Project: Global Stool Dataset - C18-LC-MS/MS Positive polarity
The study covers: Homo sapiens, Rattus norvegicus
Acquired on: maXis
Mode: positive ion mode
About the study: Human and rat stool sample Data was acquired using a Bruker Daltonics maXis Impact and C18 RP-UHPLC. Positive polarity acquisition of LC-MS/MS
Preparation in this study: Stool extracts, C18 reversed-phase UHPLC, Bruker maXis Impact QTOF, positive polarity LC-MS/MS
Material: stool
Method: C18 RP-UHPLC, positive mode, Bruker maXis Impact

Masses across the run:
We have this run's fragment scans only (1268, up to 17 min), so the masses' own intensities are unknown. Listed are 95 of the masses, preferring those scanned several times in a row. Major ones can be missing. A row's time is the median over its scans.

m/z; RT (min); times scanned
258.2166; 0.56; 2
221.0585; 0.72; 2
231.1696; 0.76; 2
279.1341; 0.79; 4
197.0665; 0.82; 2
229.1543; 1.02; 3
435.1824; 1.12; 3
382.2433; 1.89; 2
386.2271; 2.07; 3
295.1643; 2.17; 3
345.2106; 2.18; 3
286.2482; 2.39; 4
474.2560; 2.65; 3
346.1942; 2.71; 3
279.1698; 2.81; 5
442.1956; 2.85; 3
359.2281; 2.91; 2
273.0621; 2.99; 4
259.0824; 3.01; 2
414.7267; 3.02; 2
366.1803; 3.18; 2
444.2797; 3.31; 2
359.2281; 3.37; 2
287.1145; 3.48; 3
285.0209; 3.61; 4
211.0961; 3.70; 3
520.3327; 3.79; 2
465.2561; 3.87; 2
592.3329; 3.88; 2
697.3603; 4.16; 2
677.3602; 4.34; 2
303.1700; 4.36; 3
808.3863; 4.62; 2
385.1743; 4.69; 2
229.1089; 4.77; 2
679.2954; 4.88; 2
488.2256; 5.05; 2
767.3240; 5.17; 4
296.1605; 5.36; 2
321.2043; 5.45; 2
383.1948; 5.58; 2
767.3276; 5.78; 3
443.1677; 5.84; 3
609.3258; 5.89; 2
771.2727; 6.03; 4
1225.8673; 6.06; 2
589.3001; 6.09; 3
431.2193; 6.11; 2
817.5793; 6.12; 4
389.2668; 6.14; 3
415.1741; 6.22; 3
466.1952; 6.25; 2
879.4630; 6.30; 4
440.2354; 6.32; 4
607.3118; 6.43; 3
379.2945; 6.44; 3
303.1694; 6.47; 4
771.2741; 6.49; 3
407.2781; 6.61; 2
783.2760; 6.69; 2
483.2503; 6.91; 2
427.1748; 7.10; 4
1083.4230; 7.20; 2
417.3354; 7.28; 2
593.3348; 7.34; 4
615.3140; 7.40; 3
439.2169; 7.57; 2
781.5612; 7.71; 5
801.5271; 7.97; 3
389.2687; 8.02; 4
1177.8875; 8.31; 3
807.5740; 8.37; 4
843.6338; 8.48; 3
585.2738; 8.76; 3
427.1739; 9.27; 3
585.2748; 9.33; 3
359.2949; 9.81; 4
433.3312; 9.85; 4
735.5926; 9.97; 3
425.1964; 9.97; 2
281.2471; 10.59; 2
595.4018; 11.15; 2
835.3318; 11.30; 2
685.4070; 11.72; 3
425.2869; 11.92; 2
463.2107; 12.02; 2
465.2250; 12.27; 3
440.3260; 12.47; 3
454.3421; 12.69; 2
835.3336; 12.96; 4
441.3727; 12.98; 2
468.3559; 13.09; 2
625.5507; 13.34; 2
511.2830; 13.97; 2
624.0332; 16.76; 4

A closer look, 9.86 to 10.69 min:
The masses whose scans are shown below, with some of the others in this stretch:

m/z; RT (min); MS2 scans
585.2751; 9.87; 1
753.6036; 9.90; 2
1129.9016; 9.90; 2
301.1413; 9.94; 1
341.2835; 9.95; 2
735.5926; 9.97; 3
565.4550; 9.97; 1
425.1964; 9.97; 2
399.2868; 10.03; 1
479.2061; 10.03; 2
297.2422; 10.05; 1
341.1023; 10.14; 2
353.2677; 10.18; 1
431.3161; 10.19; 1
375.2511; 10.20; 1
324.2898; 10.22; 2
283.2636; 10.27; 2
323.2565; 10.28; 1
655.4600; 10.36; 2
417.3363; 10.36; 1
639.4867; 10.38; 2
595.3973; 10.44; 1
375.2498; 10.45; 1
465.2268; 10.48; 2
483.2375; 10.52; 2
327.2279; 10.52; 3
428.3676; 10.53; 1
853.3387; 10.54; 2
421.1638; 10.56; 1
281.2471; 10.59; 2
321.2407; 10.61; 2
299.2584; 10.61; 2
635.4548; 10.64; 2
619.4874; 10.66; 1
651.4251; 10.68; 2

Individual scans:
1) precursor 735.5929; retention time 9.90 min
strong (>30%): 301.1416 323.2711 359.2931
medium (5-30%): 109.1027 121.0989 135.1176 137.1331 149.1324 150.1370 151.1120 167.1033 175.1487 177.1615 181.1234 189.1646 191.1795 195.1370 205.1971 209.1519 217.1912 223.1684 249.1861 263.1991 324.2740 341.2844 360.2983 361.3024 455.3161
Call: [M+H]+ of C48H78O5; a weak lead is CC(CCC(=O)OC1CCC2(C)C(CCC3C2CCC2(C)C(C(C)CCC(=O)O)CCC32)C1)C1CCC2C3CCC4CC(O)CCC4(C)C3CCC12C or something close to it.
Chance of each structure for C48H78O5 [M+H]+: CC(CCC(=O)OC1CCC2(C)C(CCC3C2CCC2(C)C(C(C)CCC(=O)O)CCC32)C1)C1CCC2C3CCC4CC(O)CCC4(C)C3CCC12C, p=25%; CC(CCC(=O)OC(=O)CCC(C)C1CCC2C3CCC4CC(O)CCC4(C)C3CCC12C)C1CCC2C3CCC4CC(O)CCC4(C)C3CCC12C, p=4%; other, p=71%
Peak formulas, by exact mass: 455.3161 C29H43O4+; 359.2931 C24H39O2+; 341.2844 C24H37O+; 323.2711 C24H35+; 301.1416 C18H21O4+; 263.1991 C17H27O2+; 223.1684 C14H23O2+; 209.1519 C13H21O2+; 195.1370 C12H19O2+; 191.1795 C14H23+; 151.1120 C10H15O+; 149.1324 C11H17+

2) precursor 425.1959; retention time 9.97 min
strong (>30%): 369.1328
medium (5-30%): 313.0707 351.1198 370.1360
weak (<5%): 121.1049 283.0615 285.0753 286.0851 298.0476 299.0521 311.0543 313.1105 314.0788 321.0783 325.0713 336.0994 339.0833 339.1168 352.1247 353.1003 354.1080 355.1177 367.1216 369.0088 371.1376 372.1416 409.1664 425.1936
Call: [M+H]+ of C25H28O6; probably beta-Mangostin, COc1cc2oc3cc(O)c(OC)c(CC=C(C)C)c3c(=O)c2c(O)c1CC=C(C)C or a near isomer. Likely class: Benzopyrans.
Chance of each structure for C25H28O6 [M+H]+: beta-Mangostin, COc1cc2oc3cc(O)c(OC)c(CC=C(C)C)c3c(=O)c2c(O)c1CC=C(C)C, p=19%; Cowaxanthone B, COc1cc2oc3cc(O)c(CC=C(C)C)c(O)c3c(=O)c2c(CC=C(C)C)c1OC, p=5%; other, p=76%
Peak formulas, by exact mass: 425.1936 C25H29O6+ precursor; 369.1328 C21H21O6+ (loss of C4H8); 351.1198 C21H19O5+ (loss of C4H10O); 313.0707 C17H13O6+; 311.0543 C17H11O6+; 299.0521 C16H11O6+

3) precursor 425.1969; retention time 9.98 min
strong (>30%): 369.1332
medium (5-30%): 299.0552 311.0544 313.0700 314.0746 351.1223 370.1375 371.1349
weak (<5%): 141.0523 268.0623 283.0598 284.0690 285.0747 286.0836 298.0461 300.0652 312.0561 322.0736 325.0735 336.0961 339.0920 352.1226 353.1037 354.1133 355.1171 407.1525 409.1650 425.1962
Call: [M+H]+ of C25H28O6; a weak lead is beta-Mangostin, COc1cc2oc3cc(O)c(OC)c(CC=C(C)C)c3c(=O)c2c(O)c1CC=C(C)C or something close to it. Likely class: Benzopyrans.
Chance of each structure for C25H28O6 [M+H]+: beta-Mangostin, COc1cc2oc3cc(O)c(OC)c(CC=C(C)C)c3c(=O)c2c(O)c1CC=C(C)C, p=19%; Cowaxanthone B, COc1cc2oc3cc(O)c(CC=C(C)C)c(O)c3c(=O)c2c(CC=C(C)C)c1OC, p=5%; other, p=76%
Peak formulas, by exact mass: 425.1962 C25H29O6+ precursor; 369.1332 C21H21O6+ (loss of C4H8); 351.1223 C21H19O5+ (loss of C4H10O); 313.0700 C17H13O6+; 311.0544 C17H11O6+; 299.0552 C16H11O6+

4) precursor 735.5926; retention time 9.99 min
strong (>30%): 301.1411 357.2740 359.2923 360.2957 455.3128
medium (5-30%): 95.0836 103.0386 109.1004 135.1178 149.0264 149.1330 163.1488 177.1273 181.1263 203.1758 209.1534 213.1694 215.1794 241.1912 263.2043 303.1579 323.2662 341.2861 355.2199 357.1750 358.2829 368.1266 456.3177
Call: Best ion formula, uncertain: C48H79O5+. Some main peaks are unassigned, so the spectrum may be mixed.

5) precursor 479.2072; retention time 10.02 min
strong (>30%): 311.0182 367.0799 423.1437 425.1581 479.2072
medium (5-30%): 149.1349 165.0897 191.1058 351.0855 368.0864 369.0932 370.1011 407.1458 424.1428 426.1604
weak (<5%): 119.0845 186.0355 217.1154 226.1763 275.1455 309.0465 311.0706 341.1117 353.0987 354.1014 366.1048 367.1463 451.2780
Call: Best ion formula, uncertain: C28H31O7+.
Peak formulas, by exact mass: 479.2072 C28H31O7+ precursor; 425.1581 C24H25O7+ (loss of C4H6); 423.1437 C24H23O7+ (loss of C4H8); 407.1458 C24H23O6+ (loss of C4H8O); 369.0932 C20H17O7+; 368.0864 C20H16O7+•; 367.0799 C20H15O7+; 353.0987 C20H17O6+; 351.0855 C20H15O6+; 191.1058 C12H15O2+; 165.0897 C10H13O2+

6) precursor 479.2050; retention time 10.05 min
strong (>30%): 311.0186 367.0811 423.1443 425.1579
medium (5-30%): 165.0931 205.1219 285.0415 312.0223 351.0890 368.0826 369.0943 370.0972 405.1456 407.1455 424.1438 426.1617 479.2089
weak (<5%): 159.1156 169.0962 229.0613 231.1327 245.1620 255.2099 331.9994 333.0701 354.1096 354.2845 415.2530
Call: Best ion formula, uncertain: C28H31O7+.
Peak formulas, by exact mass: 479.2089 C28H31O7+ precursor; 425.1579 C24H25O7+ (loss of C4H6); 423.1443 C24H23O7+ (loss of C4H8); 407.1455 C24H23O6+ (loss of C4H8O); 369.0943 C20H17O7+; 367.0811 C20H15O7+; 205.1219 C13H17O2+; 159.1156 C12H15+

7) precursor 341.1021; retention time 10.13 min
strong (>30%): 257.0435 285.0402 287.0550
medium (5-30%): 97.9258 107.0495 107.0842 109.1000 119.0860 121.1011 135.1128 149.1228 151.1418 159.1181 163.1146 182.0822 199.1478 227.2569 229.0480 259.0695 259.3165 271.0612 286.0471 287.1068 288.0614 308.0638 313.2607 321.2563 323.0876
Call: Best ion formula, uncertain: C19H17O6+.

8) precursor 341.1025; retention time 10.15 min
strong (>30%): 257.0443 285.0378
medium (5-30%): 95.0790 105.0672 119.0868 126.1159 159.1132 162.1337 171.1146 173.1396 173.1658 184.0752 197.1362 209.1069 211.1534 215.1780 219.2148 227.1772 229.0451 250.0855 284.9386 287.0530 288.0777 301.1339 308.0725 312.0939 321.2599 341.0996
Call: Best ion formula, uncertain: C19H17O6+.
Peak formulas, by exact mass: 341.0996 C19H17O6+ precursor; 287.0530 C15H11O6+ (loss of C4H6); 285.0378 C15H9O6+ (loss of C4H8); 257.0443 C14H9O5+ (loss of C5H8O)

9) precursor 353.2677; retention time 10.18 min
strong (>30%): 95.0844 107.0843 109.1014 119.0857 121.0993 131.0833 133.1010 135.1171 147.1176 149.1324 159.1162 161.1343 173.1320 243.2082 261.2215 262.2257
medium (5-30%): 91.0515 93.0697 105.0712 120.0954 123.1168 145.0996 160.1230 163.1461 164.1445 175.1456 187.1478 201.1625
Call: Likely formula C21H36O4 ([M+H]+, ion C21H37O4+).
Peak formulas, by exact mass: 261.2215 C18H29O+ (loss of C3H8O3); 243.2082 C18H27+; 187.1478 C14H19+; 173.1320 C13H17+; 160.1230 C12H16+•; 159.1162 C12H15+; 149.1324 C11H17+; 145.0996 C11H13+; 135.1171 C10H15+; 133.1010 C10H13+; 123.1168 C9H15+; 119.0857 C9H11+; 109.1014 C8H13+; 107.0843 C8H11+; 95.0844 C7H11+; 93.0697 C7H9+

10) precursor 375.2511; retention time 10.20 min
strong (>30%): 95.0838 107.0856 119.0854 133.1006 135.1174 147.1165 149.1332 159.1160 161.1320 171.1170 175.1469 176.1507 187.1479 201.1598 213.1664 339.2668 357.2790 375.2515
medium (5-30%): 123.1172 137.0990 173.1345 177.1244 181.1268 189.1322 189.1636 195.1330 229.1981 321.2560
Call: Elutes with scan 9, and together they fit one molecule, C21H36O4, as [M+H]+ there and [M+Na]+ here. That would make the ion C21H36NaO4+.
Peak formulas, by exact mass: 375.2515 C21H36NaO4+ precursor; 189.1636 C14H21+; 187.1479 C14H19+; 177.1244 C10H18NaO+; 175.1469 C13H19+; 171.1170 C13H15+; 161.1320 C12H17+; 159.1160 C12H15+; 147.1165 C11H15+; 133.1006 C10H13+; 123.1172 C9H15+; 119.0854 C9H11+; 107.0856 C8H11+

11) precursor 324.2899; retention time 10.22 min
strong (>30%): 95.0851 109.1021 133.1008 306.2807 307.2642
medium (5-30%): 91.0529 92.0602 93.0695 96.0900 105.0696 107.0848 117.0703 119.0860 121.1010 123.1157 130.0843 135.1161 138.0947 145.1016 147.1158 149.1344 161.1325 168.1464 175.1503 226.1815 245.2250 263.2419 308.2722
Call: The ion is C20H38NO2+.

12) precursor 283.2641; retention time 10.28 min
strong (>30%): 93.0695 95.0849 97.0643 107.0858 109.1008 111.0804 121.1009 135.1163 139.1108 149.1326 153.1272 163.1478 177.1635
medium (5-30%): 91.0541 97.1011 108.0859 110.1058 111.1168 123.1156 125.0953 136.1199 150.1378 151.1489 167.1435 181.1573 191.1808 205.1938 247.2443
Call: Best ion formula, uncertain: C18H35O2+. Another ion of the same compound would help confirm this.
Peak formulas, by exact mass: 205.1938 C15H25+; 181.1573 C12H21O+; 153.1272 C10H17O+; 149.1326 C11H17+; 139.1108 C9H15O+; 135.1163 C10H15+; 125.0953 C8H13O+; 123.1156 C9H15+; 121.1009 C9H13+; 111.1168 C8H15+; 111.0804 C7H11O+; 109.1008 C8H13+; 107.0858 C8H11+; 97.1011 C7H13+; 97.0643 C6H9O+; 95.0849 C7H11+; 93.0695 C7H9+; 91.0541 C7H7+

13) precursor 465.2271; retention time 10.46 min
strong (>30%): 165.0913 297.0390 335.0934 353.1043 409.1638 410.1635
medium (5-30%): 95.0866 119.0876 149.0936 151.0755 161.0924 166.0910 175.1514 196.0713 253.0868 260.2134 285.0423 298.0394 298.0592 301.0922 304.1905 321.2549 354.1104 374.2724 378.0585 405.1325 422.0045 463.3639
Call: Best ion formula, uncertain: C28H33O6+.

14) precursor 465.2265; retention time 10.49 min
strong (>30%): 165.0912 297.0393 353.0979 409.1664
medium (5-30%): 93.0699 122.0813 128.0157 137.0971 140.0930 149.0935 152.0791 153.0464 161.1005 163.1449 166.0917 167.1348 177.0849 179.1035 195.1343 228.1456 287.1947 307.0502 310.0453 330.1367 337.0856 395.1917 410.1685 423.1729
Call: The ion is C28H33O6+. Another ion of the same compound would help confirm this.
Peak formulas, by exact mass: 353.0979 C20H17O6+; 297.0393 C16H9O6+; 165.0912 C10H13O2+; 93.0699 C7H9+

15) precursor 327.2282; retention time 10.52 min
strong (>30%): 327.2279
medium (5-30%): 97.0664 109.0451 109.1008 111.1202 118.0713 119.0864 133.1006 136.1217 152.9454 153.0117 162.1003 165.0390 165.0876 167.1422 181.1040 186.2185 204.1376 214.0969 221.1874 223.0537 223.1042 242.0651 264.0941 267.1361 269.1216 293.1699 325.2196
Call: Best ion formula, uncertain: C20H32NaO2+. This scan alone may not settle the call.

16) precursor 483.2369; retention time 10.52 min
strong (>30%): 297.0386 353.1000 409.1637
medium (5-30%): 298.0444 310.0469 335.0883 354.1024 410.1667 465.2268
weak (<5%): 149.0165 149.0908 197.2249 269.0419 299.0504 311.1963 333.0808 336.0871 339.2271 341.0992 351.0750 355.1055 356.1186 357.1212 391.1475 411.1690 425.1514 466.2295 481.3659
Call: Likely formula C28H34O7 ([M+H]+, ion C28H35O7+). Likely class: Benzopyrans.
Peak formulas, by exact mass: 465.2268 C28H33O6+ (loss of H2O); 409.1637 C24H25O6+ (loss of C4H10O); 353.1000 C20H17O6+; 297.0386 C16H9O6+

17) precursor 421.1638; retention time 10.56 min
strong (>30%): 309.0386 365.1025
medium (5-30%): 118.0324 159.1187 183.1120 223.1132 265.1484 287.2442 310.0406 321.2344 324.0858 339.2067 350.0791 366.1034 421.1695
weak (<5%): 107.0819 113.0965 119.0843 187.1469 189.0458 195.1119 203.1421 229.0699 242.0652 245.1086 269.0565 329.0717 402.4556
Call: Best ion formula, uncertain: C25H25O6+.
Chance of each structure for C25H24O6 [M+H]+: cyclomulberrin, CC(C)=CCc1c(O)cc(O)c2c(=O)c3c(oc12)-c1ccc(O)cc1OC3C=C(C)C, p=7%; Lupinalbin F, CC(C)=CCc1c(O)cc2oc3oc4c(CC=C(C)C)c(O)ccc4c3c(=O)c2c1O, p=6%; Isocyclomulberrin, CC(C)=CCc1c(O)cc2oc3c(c(=O)c2c1O)C(C=C(C)C)Oc1cc(O)ccc1-3, p=5%; other, p=82%
Peak formulas, by exact mass: 365.1025 C21H17O6+ (loss of C4H8); 309.0386 C17H9O6+; 229.0699 C10H13O6+; 203.1421 C14H19O+; 187.1469 C14H19+; 119.0843 C9H11+; 113.0965 C7H13O+

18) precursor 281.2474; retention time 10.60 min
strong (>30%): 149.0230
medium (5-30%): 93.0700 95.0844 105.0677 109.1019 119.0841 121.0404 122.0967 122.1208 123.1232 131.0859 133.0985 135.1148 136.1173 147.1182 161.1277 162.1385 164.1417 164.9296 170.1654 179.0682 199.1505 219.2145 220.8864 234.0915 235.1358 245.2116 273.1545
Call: Best ion formula, uncertain: C18H33O2+. Some main peaks are unassigned, so the spectrum may be mixed.

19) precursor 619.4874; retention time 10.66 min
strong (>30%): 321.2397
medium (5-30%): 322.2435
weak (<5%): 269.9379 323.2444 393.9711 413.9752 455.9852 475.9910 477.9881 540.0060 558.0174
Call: The ion is C36H68NaO6+.

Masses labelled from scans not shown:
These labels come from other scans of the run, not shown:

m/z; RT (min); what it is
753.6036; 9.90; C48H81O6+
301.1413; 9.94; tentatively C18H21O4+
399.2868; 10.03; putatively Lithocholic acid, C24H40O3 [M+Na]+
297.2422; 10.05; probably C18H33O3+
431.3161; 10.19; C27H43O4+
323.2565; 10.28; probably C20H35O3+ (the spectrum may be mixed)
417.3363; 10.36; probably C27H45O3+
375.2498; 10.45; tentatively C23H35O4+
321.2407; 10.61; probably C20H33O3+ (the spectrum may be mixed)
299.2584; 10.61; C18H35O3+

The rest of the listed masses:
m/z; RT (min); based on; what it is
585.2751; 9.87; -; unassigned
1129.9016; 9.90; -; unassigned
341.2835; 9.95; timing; probably [M+H-2H2O]+ of the molecule that gives 399.2868 (putatively Lithocholic acid)
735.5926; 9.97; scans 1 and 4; tentatively CC(CCC(=O)OC1CCC2(C)C(CCC3C2CCC2(C)C(C(C)CCC(=O)O)CCC32)C1)C1CCC2C3CCC4CC(O)CCC4(C)C3CCC12C or an isomer, C48H78O5 [M+H]+
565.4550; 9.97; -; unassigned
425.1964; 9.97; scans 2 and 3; likely beta-Mangostin or an isomer, C25H28O6 [M+H]+
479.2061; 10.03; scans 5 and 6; tentatively C28H31O7+
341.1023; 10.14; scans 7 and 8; tentatively C19H17O6+
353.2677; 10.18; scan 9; probably C21H36O4 [M+H]+
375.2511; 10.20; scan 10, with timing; probably [M+Na]+ of the molecule that gives 353.2677 (C21H36O4)
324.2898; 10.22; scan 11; probably C20H38NO2+
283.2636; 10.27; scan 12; tentatively C18H35O2+
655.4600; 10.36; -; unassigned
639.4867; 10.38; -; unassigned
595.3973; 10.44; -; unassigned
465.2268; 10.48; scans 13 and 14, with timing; probably [M+H-H2O]+ of the molecule that gives 483.2375 (C28H34O7)
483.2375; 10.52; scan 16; probably C28H34O7 [M+H]+
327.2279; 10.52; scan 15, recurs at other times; tentatively C20H32NaO2+ (perhaps background, or a peak's tail)
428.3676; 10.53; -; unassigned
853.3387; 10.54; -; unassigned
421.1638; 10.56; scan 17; tentatively C25H25O6+
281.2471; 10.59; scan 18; tentatively C18H33O2+ (the spectrum may be mixed)
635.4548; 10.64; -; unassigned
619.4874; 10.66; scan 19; C36H68NaO6+
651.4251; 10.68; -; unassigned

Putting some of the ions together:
- At 10.03 min, 2 masses probably come from one molecule, putatively Lithocholic acid (C24H40O3): 399.2868 [M+Na]+ and 341.2835 [M+H-2H2O]+.
- At 10.18 min, 2 masses probably come from one molecule, C21H36O4: 353.2677 [M+H]+ and 375.2511 [M+Na]+.
- At 10.52 min, 2 masses probably come from one molecule, C28H34O7: 483.2375 [M+H]+ and 465.2268 [M+H-H2O]+.